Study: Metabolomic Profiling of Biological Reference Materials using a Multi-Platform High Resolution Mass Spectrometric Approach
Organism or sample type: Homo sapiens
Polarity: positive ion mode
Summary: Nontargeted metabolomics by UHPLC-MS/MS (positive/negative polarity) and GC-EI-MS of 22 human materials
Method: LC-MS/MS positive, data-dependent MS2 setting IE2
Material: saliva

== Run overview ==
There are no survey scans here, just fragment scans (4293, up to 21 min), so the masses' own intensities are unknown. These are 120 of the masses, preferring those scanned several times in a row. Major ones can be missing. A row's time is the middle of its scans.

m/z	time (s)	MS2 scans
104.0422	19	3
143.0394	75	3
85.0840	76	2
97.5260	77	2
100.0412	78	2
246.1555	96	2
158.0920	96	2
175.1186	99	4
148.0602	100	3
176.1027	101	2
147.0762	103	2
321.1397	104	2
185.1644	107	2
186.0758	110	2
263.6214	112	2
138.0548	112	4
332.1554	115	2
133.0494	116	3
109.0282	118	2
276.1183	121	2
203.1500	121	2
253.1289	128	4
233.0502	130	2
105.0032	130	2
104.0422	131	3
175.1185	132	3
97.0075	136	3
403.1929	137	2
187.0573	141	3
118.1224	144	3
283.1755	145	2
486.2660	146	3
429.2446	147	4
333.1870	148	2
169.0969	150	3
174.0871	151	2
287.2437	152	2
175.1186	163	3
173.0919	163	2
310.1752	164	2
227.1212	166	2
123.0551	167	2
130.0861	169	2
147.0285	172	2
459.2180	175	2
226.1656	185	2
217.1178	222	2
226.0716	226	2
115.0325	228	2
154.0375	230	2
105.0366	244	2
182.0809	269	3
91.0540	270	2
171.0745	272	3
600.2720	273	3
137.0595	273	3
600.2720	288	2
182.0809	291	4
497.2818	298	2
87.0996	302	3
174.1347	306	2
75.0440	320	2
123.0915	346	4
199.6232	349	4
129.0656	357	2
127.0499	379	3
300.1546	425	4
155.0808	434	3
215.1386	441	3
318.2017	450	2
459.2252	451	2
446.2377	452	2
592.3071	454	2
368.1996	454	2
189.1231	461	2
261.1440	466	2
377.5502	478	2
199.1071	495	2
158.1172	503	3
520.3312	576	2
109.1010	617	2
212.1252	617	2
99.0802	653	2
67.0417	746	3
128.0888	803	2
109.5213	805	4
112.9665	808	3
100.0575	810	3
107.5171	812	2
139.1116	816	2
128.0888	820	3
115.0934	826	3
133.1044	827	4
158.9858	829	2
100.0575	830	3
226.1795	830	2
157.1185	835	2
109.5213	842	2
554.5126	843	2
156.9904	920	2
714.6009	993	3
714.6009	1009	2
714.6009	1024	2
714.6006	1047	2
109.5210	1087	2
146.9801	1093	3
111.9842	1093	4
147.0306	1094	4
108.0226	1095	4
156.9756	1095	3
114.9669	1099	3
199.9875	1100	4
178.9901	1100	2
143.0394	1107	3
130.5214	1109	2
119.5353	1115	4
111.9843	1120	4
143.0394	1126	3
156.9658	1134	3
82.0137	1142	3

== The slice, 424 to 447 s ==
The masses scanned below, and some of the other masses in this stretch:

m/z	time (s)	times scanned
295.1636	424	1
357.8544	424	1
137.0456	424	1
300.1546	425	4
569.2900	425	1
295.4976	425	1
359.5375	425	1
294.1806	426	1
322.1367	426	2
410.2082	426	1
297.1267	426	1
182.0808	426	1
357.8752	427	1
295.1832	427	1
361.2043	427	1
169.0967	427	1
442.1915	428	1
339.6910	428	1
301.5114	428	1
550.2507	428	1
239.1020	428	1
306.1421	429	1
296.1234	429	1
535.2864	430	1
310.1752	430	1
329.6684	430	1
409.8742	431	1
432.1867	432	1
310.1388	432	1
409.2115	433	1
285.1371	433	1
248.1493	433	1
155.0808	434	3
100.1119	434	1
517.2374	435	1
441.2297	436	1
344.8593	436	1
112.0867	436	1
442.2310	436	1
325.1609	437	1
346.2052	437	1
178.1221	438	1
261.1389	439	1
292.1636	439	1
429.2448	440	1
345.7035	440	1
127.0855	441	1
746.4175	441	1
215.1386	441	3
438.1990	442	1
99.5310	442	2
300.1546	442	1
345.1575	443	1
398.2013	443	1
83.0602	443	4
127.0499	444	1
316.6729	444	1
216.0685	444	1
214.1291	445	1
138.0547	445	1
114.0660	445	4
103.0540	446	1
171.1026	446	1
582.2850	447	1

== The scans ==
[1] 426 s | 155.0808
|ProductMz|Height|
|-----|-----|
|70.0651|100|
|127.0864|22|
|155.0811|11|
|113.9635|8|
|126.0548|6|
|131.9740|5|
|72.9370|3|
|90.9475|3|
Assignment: Precursor loses CO to 127.0864. Tentatively Cyclo-prolylglycine, O=C1NCC(=O)N2CCCC12 or a related isomer (C7H10N2O2, [M+H]+). (p = 0.54) Likely class: Carboxylic acids and derivatives.

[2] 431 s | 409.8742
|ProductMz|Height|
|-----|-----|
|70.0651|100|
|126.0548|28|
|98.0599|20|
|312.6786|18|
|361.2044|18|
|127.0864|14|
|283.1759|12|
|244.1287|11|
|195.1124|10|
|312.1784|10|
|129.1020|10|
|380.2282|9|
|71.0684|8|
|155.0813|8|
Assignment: Small ions: 129.1020 C6H13N2O+, 127.0864 C6H11N2O+, 126.0548 C6H8NO2+, 98.0599 C5H8NO+, 70.0651 C4H8N+. Formula: undetermined. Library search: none.

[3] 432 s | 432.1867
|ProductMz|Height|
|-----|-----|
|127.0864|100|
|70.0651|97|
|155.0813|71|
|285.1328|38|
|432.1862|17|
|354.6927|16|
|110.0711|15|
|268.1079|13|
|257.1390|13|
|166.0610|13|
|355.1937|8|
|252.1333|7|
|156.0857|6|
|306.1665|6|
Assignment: Small ions: 155.0813 C7H11N2O2+, 127.0864 C6H11N2O+, 110.0711 C5H8N3+, 70.0651 C4H8N+. Candidate ion formulas, none certain: C20H26N5O6+, score 0.44. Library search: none.

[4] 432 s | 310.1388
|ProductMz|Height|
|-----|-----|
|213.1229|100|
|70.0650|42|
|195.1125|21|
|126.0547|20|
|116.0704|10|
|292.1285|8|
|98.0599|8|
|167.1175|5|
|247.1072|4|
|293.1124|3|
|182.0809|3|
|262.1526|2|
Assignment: Tentatively Gln-Tyr, NC(=O)CCC(N)C(=O)NC(Cc1ccc(O)cc1)C(=O)O or a related isomer (C14H19N3O5, [M+H]+). (p = 0.51)

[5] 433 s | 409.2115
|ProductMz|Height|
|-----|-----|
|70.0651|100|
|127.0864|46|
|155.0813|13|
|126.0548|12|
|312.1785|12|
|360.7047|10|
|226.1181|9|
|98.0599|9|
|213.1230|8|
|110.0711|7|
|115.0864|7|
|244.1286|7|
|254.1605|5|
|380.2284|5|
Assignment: Assigned product ions: 155.0813 C7H11N2O2+, 127.0864 C6H11N2O+, 126.0548 C6H8NO2+, 70.0651 C4H8N+. Ion formula probably C24H29N2O4+. (p = 0.55)

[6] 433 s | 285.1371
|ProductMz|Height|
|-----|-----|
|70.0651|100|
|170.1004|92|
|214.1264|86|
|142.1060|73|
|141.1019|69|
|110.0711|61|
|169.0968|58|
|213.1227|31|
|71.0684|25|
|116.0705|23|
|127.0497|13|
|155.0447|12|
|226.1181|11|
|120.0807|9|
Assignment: Small ions: 169.0968 C8H13N2O2+, 141.1019 C7H13N2O+, 116.0705 C5H10NO2+, 110.0711 C5H8N3+, 70.0651 C4H8N+. Formula: undetermined. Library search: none.

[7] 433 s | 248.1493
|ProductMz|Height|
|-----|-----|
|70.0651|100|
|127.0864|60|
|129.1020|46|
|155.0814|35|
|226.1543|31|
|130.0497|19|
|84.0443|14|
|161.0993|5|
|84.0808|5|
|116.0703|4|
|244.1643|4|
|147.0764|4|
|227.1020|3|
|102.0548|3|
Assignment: Small ions: 130.0497 C5H8NO3+, 129.1020 C6H13N2O+, 127.0864 C6H11N2O+, 84.0443 C4H6NO+, 70.0651 C4H8N+. Formula: undetermined. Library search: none.

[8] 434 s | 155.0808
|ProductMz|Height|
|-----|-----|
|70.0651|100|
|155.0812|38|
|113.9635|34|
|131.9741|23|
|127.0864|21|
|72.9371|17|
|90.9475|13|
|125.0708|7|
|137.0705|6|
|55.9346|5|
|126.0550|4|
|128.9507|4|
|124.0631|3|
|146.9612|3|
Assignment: Precursor loses CO to 127.0864. Fragment formulas: 127.0864 C6H11N2O+, 70.0651 C4H8N+. Tentatively Cyclo-prolylglycine, O=C1NCC(=O)N2CCCC12 or a related isomer (C7H10N2O2, [M+H]+). (p = 0.54)

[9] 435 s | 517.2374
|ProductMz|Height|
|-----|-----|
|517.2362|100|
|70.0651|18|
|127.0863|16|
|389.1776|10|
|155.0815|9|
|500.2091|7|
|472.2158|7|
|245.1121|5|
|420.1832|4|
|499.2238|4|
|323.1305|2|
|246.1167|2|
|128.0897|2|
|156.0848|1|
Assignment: Precursor loses CH3NO to 472.2158. Peaks explained: 155.0815 C7H11N2O2+, 127.0863 C6H11N2O+, 70.0651 C4H8N+. Likely formula C22H34N6O7 ([M+Na]+, ion C22H34N6NaO7+). (p = 0.87).
Candidates for C22H34N6O7 [M+Na]+, with the chance of each:
  NC(=O)CCC(NC(=O)CNC(=O)C1CCCN1C(=O)C1CCCN1C(=O)C1CCCN1)C(=O)O (in silico) 0.15
  other 0.85

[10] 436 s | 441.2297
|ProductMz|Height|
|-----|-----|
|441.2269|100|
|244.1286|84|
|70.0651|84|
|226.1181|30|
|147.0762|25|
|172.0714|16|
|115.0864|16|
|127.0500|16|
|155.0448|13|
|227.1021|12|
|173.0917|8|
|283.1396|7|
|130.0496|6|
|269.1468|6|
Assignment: Small ions: 172.0714 C6H10N3O3+, 147.0762 C5H11N2O3+, 127.0500 C5H7N2O2+, 115.0864 C5H11N2O+, 70.0651 C4H8N+. Formula: undetermined. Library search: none.

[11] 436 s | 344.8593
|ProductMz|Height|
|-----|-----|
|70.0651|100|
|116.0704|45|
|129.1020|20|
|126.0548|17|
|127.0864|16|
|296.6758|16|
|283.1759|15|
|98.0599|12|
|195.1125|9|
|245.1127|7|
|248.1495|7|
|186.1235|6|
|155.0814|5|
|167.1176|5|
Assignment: Small ions: 129.1020 C6H13N2O+, 127.0864 C6H11N2O+, 126.0548 C6H8NO2+, 116.0704 C5H10NO2+, 70.0651 C4H8N+. Formula: undetermined. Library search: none.

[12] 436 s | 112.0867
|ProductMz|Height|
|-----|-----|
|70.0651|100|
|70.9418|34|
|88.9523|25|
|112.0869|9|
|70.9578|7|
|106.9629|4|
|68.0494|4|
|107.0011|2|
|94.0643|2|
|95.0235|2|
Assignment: Likely formula C5H9N3 ([M+H]+, ion C5H10N3+). (p = 0.72).
Candidates for C5H9N3 [M+H]+, with the chance of each:
  2,5-dihydropyrrole-1-carboximidamide, N=C(N)N1CC=CC1 0.18
  pyrrolidin-2-ylcyanamide, N#CNC1CCCN1 0.18
  other 0.64

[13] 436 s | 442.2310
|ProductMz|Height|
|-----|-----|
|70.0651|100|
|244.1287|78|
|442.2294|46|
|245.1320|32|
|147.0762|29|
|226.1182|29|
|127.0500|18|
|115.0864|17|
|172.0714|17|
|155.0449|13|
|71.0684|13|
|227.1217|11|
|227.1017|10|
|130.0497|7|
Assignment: Small ions: 172.0714 C6H10N3O3+, 147.0762 C5H11N2O3+, 127.0500 C5H7N2O2+, 115.0864 C5H11N2O+, 70.0651 C4H8N+. Formula: undetermined. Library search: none.

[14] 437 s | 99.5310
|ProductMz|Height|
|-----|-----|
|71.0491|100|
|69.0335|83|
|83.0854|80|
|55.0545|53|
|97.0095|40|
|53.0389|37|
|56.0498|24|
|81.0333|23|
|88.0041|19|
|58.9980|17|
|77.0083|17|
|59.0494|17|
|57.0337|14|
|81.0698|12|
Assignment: Formula: undetermined. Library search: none.

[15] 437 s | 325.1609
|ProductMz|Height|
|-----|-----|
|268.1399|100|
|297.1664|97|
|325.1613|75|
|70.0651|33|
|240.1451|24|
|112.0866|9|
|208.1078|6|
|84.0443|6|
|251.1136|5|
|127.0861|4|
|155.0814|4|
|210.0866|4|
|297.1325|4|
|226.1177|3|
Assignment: Precursor loses CO to 297.1664. Candidate ion formulas, none certain: C13H21N6O4+, score 0.65. The first would be C13H20N6O4 as [M+H]+. Under C13H21N6O4+: fragment formulas: 297.1664 C12H21N6O3+, 268.1399 C11H18N5O3+, 70.0651 C4H8N+. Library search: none.

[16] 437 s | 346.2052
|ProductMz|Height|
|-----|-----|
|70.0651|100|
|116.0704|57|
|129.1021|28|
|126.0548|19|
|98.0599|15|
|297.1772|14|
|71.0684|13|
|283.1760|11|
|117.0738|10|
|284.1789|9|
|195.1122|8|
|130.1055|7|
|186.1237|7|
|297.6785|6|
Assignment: Small ions: 129.1021 C6H13N2O+, 126.0548 C6H8NO2+, 116.0704 C5H10NO2+, 98.0599 C5H8NO+, 70.0651 C4H8N+. Formula: undetermined. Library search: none.

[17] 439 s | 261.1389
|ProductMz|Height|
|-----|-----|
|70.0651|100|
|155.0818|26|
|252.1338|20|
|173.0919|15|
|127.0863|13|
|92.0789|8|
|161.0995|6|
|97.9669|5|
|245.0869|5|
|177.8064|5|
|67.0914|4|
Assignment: Small ions: 155.0818 C7H11N2O2+, 127.0863 C6H11N2O+, 70.0651 C4H8N+. Formula: undetermined. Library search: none.

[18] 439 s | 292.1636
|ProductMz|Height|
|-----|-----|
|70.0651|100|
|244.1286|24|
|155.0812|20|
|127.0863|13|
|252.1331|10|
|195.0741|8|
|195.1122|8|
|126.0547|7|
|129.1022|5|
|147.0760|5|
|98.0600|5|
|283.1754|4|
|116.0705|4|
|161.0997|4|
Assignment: Small ions: 155.0812 C7H11N2O2+, 129.1022 C6H13N2O+, 127.0863 C6H11N2O+, 126.0547 C6H8NO2+, 70.0651 C4H8N+. Formula: undetermined. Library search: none.

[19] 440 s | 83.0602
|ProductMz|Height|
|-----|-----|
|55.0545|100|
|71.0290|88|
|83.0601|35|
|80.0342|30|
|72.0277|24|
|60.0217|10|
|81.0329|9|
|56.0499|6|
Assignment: Likely formula C4H6N2 ([M+H]+, ion C4H7N2+).

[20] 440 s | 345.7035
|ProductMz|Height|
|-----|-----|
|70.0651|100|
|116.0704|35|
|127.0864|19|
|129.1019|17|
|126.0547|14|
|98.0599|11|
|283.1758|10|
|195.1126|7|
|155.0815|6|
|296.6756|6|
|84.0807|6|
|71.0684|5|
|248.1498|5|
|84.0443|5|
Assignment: Small ions: 129.1019 C6H13N2O+, 127.0864 C6H11N2O+, 126.0547 C6H8NO2+, 116.0704 C5H10NO2+, 70.0651 C4H8N+. Formula: undetermined. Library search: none.

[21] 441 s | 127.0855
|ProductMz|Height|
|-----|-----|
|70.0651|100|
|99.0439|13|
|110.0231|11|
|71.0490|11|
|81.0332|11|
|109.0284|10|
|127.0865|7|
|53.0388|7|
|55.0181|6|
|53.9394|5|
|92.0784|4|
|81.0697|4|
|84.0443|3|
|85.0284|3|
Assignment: Small ions: 81.0332 C5H5O+, 71.0490 C4H7O+, 70.0651 C4H8N+, 55.0181 C3H3O+, 53.0388 C4H5+. Formula: undetermined. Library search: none.

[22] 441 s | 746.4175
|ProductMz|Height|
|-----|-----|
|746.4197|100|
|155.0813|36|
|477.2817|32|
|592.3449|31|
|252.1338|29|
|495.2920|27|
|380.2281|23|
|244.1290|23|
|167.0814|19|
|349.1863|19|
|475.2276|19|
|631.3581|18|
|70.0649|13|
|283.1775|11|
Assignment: Small ions: 167.0814 C8H11N2O2+, 155.0813 C7H11N2O2+, 70.0649 C4H8N+. Formula: undetermined. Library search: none.

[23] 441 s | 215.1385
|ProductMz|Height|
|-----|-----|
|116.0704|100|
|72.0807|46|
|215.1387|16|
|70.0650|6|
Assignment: Fragments: 116.0704 C5H10NO2+, 72.0807 C4H10N+. [M+H]+ of C10H18N2O3; probably Valylproline, CC(C)C(N)C(=O)N1CCCC1C(=O)O or a near isomer. (p = 0.77)

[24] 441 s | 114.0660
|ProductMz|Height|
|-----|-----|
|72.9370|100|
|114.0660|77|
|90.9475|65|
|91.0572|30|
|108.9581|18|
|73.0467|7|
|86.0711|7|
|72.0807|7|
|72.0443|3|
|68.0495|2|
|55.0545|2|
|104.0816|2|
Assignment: Ion formula probably C4H8N3O+. May be an in-source fragment. Some main peaks are unassigned, so the spectrum may be mixed.

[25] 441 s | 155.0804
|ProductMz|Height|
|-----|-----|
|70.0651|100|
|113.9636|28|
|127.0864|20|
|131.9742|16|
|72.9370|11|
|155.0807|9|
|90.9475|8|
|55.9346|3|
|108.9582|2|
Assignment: Precursor loses CO to 127.0864. Fragments: 127.0864 C6H11N2O+, 70.0651 C4H8N+. Likely formula C7H10N2O2 ([M+H]+, ion C7H11N2O2+). (p = 0.85).
Candidates, with the chance of each:
  Cyclo-prolylglycine, O=C1NCC(=O)N2CCCC12 as [M+H]+ 0.26
  3-prop-2-enylpiperazine-2,5-dione, C=CCC1NC(=O)CNC1=O as [M+H]+ 0.04
  Glycyl-L-proline, NCC(=O)N1CCCC1C(=O)O as [M+H-H2O]+ 0.03
  other 0.67

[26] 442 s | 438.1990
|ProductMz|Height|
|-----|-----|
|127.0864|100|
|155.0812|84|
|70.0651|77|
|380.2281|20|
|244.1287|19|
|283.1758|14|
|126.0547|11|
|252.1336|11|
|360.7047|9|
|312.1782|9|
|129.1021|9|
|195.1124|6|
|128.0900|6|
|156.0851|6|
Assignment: Small ions: 155.0812 C7H11N2O2+, 129.1021 C6H13N2O+, 127.0864 C6H11N2O+, 126.0547 C6H8NO2+, 70.0651 C4H8N+. Candidate ion formulas, none certain: C22H29N3NaO5+, score 0.16. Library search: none.

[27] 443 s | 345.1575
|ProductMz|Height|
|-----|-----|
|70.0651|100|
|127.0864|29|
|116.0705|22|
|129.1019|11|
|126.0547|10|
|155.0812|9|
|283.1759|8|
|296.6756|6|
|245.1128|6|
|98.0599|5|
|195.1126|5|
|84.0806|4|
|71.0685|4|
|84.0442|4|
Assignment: Small ions: 129.1019 C6H13N2O+, 127.0864 C6H11N2O+, 126.0547 C6H8NO2+, 116.0705 C5H10NO2+, 70.0651 C4H8N+. Formula: undetermined. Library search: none.

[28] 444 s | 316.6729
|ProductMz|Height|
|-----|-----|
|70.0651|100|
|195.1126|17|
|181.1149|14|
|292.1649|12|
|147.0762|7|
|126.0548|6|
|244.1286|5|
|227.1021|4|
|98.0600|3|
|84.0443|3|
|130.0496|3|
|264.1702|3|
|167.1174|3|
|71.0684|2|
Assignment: Small ions: 70.0651 C4H8N+. Formula: undetermined. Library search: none.

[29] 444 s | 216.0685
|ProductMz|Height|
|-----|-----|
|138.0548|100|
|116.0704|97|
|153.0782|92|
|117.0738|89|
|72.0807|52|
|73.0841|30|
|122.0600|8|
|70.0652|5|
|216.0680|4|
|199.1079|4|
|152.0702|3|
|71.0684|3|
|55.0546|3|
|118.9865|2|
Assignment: Peaks explained: 138.0548 C7H8NO2+, 117.0738 C6H13S+, 116.0704 C5H10NO2+, 72.0807 C4H10N+. Likely formula C9H13NO3S ([M+H]+, ion C9H14NO3S+). (p = 0.73)

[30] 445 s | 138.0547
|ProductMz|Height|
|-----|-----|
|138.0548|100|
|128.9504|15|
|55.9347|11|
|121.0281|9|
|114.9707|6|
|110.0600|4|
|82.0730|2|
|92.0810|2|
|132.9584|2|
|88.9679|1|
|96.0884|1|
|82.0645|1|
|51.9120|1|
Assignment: Precursor loses NH3 to 121.0281, CO to 110.0600. Fragment formulas: 121.0281 C7H5O2+, 110.0600 C6H8NO+, 82.0645 C5H8N+. Composition C7H8NO2+; not identified further.

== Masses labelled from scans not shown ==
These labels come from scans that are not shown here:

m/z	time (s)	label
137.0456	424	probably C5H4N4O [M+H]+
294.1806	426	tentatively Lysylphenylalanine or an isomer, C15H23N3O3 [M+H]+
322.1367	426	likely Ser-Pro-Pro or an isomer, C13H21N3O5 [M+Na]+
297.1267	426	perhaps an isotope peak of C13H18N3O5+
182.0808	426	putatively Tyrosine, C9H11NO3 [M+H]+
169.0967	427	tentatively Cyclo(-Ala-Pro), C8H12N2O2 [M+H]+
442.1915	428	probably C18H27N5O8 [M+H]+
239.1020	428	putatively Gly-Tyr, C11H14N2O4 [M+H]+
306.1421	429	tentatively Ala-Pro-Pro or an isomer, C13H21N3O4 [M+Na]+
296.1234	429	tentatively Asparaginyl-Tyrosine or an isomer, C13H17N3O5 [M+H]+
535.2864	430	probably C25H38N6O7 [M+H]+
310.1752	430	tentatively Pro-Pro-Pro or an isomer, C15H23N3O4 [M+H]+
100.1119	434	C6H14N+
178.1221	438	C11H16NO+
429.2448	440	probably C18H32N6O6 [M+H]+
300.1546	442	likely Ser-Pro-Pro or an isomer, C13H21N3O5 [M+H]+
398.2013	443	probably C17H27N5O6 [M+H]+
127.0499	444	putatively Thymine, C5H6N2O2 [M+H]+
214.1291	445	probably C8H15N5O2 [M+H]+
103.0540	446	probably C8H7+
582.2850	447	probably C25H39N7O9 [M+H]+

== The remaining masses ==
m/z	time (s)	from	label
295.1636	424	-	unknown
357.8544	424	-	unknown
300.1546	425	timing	probably [M+H]+ of the molecule that gives 322.1367 (likely Ser-Pro-Pro or an isomer)
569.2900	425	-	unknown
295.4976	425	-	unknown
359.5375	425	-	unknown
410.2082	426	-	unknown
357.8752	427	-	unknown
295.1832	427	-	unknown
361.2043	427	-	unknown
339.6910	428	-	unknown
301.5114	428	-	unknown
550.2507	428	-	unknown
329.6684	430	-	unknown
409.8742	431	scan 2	unknown
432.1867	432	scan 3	unknown
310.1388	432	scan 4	tentatively Gln-Tyr or an isomer, C14H19N3O5 [M+H]+
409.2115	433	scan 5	tentatively C24H29N2O4+
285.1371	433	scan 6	unknown
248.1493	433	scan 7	unknown
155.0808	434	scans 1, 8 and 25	tentatively Cyclo-prolylglycine or an isomer, C7H10N2O2 [M+H]+
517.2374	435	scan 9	probably C22H34N6O7 [M+Na]+
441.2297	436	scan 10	unknown
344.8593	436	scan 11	unknown
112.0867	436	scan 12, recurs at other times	probably C5H9N3 [M+H]+ (perhaps background, or a peak's tail)
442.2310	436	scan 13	unknown
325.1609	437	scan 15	unknown
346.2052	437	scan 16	unknown
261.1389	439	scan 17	unknown
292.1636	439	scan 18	unknown
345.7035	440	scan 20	unknown
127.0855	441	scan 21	unknown
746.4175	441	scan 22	unknown
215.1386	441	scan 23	likely Valylproline or an isomer, C10H18N2O3 [M+H]+
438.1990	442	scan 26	unknown
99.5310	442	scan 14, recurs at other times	unknown (perhaps background, or a peak's tail)
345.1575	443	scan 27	unknown
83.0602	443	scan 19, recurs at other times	probably C4H6N2 [M+H]+ (perhaps background, or a peak's tail)
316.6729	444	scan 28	unknown
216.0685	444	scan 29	probably C9H13NO3S [M+H]+
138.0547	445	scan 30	probably C7H8NO2+
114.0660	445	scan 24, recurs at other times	tentatively C4H8N3O+ (the spectrum may be mixed) (perhaps background, or a peak's tail)
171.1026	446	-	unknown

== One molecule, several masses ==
- At 426 s, 2 masses probably come from one molecule, likely Ser-Pro-Pro or an isomer (C13H21N3O5): 322.1367 [M+Na]+ and 300.1546 [M+H]+.